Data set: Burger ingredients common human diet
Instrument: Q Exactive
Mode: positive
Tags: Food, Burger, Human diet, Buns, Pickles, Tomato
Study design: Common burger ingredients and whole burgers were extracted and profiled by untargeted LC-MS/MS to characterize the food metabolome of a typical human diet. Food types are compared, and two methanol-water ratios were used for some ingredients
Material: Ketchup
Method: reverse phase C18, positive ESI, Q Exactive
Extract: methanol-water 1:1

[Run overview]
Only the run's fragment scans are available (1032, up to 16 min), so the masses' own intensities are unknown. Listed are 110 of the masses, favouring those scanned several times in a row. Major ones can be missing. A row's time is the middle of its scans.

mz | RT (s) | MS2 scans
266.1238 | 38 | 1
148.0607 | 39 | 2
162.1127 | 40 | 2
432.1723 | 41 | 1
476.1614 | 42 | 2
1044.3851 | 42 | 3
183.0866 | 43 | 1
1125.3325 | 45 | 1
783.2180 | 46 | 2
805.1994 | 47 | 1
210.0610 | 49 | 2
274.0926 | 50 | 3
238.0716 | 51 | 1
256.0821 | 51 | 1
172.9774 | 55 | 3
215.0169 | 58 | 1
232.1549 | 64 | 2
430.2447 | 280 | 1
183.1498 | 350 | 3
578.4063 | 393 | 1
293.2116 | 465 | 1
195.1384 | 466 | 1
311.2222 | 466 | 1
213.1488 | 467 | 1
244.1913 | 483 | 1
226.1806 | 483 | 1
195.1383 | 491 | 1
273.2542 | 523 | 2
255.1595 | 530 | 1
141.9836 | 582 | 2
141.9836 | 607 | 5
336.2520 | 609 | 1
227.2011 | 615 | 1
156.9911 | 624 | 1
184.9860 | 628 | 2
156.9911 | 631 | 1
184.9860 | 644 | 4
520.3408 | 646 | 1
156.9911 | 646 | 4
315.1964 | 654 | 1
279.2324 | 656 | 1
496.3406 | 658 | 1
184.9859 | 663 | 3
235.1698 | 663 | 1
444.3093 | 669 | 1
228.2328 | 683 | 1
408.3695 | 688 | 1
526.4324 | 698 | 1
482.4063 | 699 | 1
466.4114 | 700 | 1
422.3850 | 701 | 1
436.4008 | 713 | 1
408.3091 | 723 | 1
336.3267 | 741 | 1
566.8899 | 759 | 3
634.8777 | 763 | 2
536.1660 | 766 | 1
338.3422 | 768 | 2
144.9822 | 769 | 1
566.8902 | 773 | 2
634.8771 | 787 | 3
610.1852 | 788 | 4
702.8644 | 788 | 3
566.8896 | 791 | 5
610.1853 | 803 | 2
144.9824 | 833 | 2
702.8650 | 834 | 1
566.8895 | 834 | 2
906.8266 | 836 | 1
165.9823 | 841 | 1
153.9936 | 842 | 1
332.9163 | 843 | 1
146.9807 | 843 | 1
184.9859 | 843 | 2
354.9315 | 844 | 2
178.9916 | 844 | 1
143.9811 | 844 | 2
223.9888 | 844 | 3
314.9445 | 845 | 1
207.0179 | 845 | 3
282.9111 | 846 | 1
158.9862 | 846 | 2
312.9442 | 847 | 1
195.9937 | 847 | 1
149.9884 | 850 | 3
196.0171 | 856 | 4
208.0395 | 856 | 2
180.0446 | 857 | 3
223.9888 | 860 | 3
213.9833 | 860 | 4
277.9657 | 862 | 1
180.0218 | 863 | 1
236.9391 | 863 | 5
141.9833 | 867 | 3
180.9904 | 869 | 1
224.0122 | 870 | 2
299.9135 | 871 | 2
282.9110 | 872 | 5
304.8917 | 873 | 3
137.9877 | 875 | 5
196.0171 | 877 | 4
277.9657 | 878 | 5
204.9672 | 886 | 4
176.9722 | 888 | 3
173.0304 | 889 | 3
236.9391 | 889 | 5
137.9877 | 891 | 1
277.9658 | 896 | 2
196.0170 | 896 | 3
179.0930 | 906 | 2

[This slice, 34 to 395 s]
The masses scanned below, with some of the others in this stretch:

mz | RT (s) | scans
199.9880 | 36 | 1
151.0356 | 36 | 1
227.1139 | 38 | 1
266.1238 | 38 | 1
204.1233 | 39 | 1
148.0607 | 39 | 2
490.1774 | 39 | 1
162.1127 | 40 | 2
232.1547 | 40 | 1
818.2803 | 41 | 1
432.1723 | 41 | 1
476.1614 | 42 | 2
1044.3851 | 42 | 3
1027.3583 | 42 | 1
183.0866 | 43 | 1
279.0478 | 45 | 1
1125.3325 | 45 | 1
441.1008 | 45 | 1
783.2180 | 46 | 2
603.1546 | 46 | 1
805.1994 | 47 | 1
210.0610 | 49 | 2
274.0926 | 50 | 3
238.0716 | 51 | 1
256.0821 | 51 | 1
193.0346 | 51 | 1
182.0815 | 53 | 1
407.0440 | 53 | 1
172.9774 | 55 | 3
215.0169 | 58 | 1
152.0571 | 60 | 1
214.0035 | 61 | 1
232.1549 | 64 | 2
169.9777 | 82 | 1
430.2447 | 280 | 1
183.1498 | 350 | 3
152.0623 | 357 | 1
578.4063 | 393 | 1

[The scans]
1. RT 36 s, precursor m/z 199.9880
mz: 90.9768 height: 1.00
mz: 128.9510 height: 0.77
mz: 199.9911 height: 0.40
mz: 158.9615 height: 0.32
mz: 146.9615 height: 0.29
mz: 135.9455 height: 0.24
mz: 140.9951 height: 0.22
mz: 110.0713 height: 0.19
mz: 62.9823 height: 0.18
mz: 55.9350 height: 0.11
Likely inorganic or metal-containing ion.

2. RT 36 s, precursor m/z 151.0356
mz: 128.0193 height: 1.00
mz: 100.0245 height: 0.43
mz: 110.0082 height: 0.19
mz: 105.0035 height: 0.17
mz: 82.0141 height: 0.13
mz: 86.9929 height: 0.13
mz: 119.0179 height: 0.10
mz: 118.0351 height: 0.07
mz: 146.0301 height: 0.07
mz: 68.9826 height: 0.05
Likely magnesium adduct ion: MgC5H7N2O2+.

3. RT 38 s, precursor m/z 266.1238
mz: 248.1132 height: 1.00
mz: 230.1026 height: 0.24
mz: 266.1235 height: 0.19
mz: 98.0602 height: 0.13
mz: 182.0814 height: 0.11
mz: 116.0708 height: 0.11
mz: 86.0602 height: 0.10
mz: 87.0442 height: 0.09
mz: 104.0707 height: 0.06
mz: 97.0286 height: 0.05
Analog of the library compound (O=CC(NCC(O)CO)C(O)C(O)C(O)CO); mass difference +12.0000, +C. So [M+H]+ of C10H19NO7. The scaffold is a hypothesis.
Annotated peaks: m/z 86.0602 C4H8NO+; m/z 97.0286 C5H5O2+; m/z 98.0602 C5H8NO+; m/z 104.0707 C4H10NO2+; m/z 116.0708 C5H10NO2+; m/z 182.0814 C9H12NO3+; m/z 230.1026 C10H16NO5+; m/z 248.1132 C10H18NO6+; m/z 266.1235 precursor

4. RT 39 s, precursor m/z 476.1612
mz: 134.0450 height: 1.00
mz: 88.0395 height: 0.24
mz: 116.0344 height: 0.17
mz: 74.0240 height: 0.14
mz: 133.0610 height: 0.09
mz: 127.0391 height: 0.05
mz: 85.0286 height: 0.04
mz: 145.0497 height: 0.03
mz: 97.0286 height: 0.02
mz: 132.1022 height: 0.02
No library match. Candidate ion formulas, none certain: C29H22N3O4+ 0.59. Top candidate: [M+H]+ of C29H21N3O4. Assuming C29H22N3O4+: assigned product ions: 134.0450 C4H8NO4+, 133.0610 C4H9N2O3+, 127.0391 C6H7O3+, 116.0344 C4H6NO3+, 88.0395 C3H6NO2+, 85.0286 C4H5O2+, 74.0240 C2H4NO2+.

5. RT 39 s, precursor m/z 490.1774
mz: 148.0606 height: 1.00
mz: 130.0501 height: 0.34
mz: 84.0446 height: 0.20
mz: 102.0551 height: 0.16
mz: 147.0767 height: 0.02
Likely magnesium adduct ion: MgC17H30N4O11+.

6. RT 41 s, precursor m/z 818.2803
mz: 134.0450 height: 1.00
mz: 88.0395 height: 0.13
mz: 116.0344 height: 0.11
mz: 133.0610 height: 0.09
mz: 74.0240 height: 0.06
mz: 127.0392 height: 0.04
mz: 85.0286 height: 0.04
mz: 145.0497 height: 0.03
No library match. No confident formula.

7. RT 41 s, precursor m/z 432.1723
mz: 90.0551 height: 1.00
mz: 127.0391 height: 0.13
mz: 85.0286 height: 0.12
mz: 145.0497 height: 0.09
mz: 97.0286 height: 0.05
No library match. Candidate ion formulas, none certain: C15H30NO13+ 0.83. Assuming C15H30NO13+: assigned product ions: 145.0497 C6H9O4+, 127.0391 C6H7O3+, 97.0286 C5H5O2+, 85.0286 C4H5O2+.

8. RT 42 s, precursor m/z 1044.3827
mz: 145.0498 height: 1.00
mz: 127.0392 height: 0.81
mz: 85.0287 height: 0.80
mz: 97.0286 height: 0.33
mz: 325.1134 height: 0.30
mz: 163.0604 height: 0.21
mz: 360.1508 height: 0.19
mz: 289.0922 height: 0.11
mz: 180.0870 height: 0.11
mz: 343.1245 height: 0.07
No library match. No confident formula.

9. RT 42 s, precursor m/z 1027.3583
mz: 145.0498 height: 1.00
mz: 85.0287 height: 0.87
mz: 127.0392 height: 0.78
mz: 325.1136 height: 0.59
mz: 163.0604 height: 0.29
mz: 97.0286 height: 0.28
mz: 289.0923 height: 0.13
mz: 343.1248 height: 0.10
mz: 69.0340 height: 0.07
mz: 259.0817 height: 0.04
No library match. No confident formula.

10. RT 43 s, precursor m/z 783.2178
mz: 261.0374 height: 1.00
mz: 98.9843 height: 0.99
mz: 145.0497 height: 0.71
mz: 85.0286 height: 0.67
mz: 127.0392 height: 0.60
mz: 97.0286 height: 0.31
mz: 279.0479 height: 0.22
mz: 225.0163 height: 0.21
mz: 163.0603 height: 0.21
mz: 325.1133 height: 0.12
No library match. No confident formula.

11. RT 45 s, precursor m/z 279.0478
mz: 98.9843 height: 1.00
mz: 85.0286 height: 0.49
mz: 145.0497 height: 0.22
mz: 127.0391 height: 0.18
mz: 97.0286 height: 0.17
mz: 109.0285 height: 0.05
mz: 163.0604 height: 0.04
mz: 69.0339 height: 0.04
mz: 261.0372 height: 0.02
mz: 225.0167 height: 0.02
Ion formula C6H16O10P+; adduct and structure open. Class: Organic phosphoric acids and derivatives.
Annotated peaks: m/z 69.0339 C4H5O+; m/z 85.0286 C4H5O2+; m/z 97.0286 C5H5O2+; m/z 98.9843 H4O4P+; m/z 109.0285 C6H5O2+; m/z 127.0391 C6H7O3+; m/z 145.0497 C6H9O4+

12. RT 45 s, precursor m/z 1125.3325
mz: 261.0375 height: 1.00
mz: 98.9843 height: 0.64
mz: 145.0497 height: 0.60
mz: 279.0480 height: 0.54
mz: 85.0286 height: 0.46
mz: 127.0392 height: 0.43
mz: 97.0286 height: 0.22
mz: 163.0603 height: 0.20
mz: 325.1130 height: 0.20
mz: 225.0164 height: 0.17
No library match. No confident formula.

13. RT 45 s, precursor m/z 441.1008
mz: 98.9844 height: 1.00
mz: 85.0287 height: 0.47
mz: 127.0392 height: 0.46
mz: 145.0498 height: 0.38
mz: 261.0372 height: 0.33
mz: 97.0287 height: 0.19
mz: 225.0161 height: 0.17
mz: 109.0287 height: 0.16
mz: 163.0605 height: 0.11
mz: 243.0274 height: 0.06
C12H26O15P+; most likely C12H25O15P as [M+H]+. No structure assigned.
Annotated peaks: m/z 85.0287 C4H5O2+; m/z 97.0287 C5H5O2+; m/z 98.9844 H4O4P+; m/z 109.0287 C6H5O2+; m/z 127.0392 C6H7O3+; m/z 145.0498 C6H9O4+; m/z 163.0605 C6H11O5+; m/z 225.0161 C6H10O7P+; m/z 243.0274 C6H12O8P+; m/z 261.0372 C6H14O9P+

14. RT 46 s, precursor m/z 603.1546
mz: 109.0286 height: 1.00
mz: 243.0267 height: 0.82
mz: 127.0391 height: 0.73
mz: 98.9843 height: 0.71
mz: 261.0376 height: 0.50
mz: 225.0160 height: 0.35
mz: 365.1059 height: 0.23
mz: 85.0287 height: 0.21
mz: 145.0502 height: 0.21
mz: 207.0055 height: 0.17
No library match. Candidate ion formulas, none certain: C23H32NaO17+ 0.29.

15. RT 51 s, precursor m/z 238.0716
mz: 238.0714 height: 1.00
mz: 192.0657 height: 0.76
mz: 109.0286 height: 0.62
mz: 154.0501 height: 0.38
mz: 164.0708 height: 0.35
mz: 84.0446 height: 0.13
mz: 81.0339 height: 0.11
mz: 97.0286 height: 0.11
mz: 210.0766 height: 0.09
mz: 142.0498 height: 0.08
Ion formula C11H12NO5+; adduct and structure open. Class: Carboxylic acids and derivatives.
Annotated peaks: m/z 81.0339 C5H5O+; m/z 84.0446 C4H6NO+; m/z 97.0286 C5H5O2+; m/z 109.0286 C6H5O2+; m/z 142.0498 C6H8NO3+; m/z 154.0501 C7H8NO3+; m/z 164.0708 C9H10NO2+; m/z 192.0657 C10H10NO3+; m/z 210.0766 C10H12NO4+; m/z 238.0714 precursor

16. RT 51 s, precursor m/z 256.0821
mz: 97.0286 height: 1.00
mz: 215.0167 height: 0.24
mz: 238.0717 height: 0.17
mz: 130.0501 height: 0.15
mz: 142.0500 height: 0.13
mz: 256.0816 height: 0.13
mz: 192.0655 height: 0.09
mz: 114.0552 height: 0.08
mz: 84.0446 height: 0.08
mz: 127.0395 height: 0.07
Ion formula C11H14NO6+; adduct and structure open. Class: Carboxylic acids and derivatives.
Annotated peaks: m/z 84.0446 C4H6NO+; m/z 97.0286 C5H5O2+; m/z 114.0552 C5H8NO2+; m/z 127.0395 C6H7O3+; m/z 130.0501 C5H8NO3+; m/z 142.0500 C6H8NO3+; m/z 192.0655 C10H10NO3+; m/z 238.0717 C11H12NO5+; m/z 256.0816 precursor

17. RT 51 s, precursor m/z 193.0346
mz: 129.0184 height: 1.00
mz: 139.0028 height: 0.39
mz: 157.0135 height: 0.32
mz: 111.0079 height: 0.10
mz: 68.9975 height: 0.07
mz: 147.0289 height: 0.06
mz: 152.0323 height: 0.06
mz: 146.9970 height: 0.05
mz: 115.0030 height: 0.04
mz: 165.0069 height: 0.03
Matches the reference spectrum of Citric acid. Formula C6H8O7, ion [M+H]+, structure OC(=O)CC(O)(CC(=O)O)C(=O)O. Belongs to Carboxylic acids and derivatives.
Annotated peaks: m/z 68.9975 C3HO2+; m/z 111.0079 C5H3O3+; m/z 115.0030 C4H3O4+; m/z 129.0184 C5H5O4+; m/z 147.0289 C5H7O5+; m/z 157.0135 C6H5O5+

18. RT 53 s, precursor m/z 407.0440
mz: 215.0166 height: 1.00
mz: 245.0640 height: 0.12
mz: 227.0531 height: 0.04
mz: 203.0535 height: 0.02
Comes out with scan 17, and the two masses fit one molecule, C6H8O7, as [M+H]+ there and [2M+Na]+ here. The ion is then C12H16NaO14+.
Annotated peaks: m/z 215.0166 C6H8NaO7+; m/z 227.0531 C8H12NaO6+; m/z 245.0640 C8H14NaO7+

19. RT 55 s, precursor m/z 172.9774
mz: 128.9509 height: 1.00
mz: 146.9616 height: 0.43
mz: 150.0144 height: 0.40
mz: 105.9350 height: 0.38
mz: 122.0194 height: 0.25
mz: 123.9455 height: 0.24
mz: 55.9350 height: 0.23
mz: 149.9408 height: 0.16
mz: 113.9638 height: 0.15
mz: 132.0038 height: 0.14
Likely inorganic or metal-containing ion.

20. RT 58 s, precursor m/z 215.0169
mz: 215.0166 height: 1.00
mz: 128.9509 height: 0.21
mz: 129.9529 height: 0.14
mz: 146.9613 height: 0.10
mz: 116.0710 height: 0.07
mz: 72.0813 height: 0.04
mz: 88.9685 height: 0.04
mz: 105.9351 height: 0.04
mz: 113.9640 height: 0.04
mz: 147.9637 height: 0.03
Likely inorganic or metal-containing ion.

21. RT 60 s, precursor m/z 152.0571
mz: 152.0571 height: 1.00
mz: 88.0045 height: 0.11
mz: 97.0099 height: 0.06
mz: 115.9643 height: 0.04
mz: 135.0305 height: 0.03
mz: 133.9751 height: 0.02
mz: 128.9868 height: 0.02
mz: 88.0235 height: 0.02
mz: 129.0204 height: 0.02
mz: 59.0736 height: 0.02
Ion formula C5H6N5O+; adduct and structure open.

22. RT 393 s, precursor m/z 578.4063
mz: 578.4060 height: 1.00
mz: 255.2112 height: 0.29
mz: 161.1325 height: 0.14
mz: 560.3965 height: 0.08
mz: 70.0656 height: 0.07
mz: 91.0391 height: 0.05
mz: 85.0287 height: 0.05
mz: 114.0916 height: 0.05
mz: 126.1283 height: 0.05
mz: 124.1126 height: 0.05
Ion formula C33H56NO7+; adduct and structure open. Class: Steroids and steroid derivatives.
Annotated peaks: m/z 70.0656 C4H8N+; m/z 85.0287 C4H5O2+; m/z 91.0391 C3H7O3+; m/z 114.0916 C6H12NO+; m/z 124.1126 C8H14N+; m/z 126.1283 C8H16N+; m/z 161.1325 C12H17+; m/z 255.2112 C19H27+; m/z 560.3965 C33H54NO6+; m/z 578.4060 precursor

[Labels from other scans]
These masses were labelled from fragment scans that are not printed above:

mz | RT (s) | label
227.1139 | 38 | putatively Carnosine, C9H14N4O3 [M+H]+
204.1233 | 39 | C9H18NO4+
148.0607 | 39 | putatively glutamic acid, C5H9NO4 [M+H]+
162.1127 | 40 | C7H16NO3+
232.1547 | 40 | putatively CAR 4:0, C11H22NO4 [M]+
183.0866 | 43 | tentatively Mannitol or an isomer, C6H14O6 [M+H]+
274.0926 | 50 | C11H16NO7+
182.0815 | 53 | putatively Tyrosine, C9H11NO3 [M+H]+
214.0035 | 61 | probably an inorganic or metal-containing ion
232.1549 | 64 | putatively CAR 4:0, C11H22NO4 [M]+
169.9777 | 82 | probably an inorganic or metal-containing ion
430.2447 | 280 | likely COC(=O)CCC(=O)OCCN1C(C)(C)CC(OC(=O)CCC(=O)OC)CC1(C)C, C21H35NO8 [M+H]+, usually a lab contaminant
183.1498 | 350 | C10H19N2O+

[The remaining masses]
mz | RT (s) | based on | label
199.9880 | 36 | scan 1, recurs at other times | probably an inorganic or metal-containing ion (perhaps background, or a peak's tail)
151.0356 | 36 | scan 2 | probably a magnesium adduct ion
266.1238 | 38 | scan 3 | probably C10H19NO7 [M+H]+
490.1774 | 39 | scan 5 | probably a magnesium adduct ion
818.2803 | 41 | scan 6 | unknown
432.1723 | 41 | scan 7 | unknown
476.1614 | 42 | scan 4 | unknown
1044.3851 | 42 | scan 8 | unknown
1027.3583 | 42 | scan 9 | unknown
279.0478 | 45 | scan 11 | C6H16O10P+
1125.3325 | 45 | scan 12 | unknown
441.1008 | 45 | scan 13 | probably C12H25O15P [M+H]+
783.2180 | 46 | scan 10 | unknown
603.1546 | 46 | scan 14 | unknown
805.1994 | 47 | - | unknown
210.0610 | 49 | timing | probably [M+NH4]+ of the molecule that gives 193.0346 (putatively Citric acid)
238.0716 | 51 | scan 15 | C11H12NO5+
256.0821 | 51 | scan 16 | C11H14NO6+
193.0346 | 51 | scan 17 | putatively Citric acid, C6H8O7 [M+H]+
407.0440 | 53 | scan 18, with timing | probably [2M+Na]+ of the molecule that gives 193.0346 (putatively Citric acid)
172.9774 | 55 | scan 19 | probably an inorganic or metal-containing ion
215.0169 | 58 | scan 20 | probably an inorganic or metal-containing ion
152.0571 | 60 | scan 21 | probably C5H6N5O+
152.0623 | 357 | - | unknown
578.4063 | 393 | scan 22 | C33H56NO7+

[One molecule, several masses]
- At 51 s, 3 masses probably come from one molecule, putatively Citric acid (C6H8O7): 193.0346 [M+H]+, 210.0610 [M+NH4]+ and 407.0440 [2M+Na]+.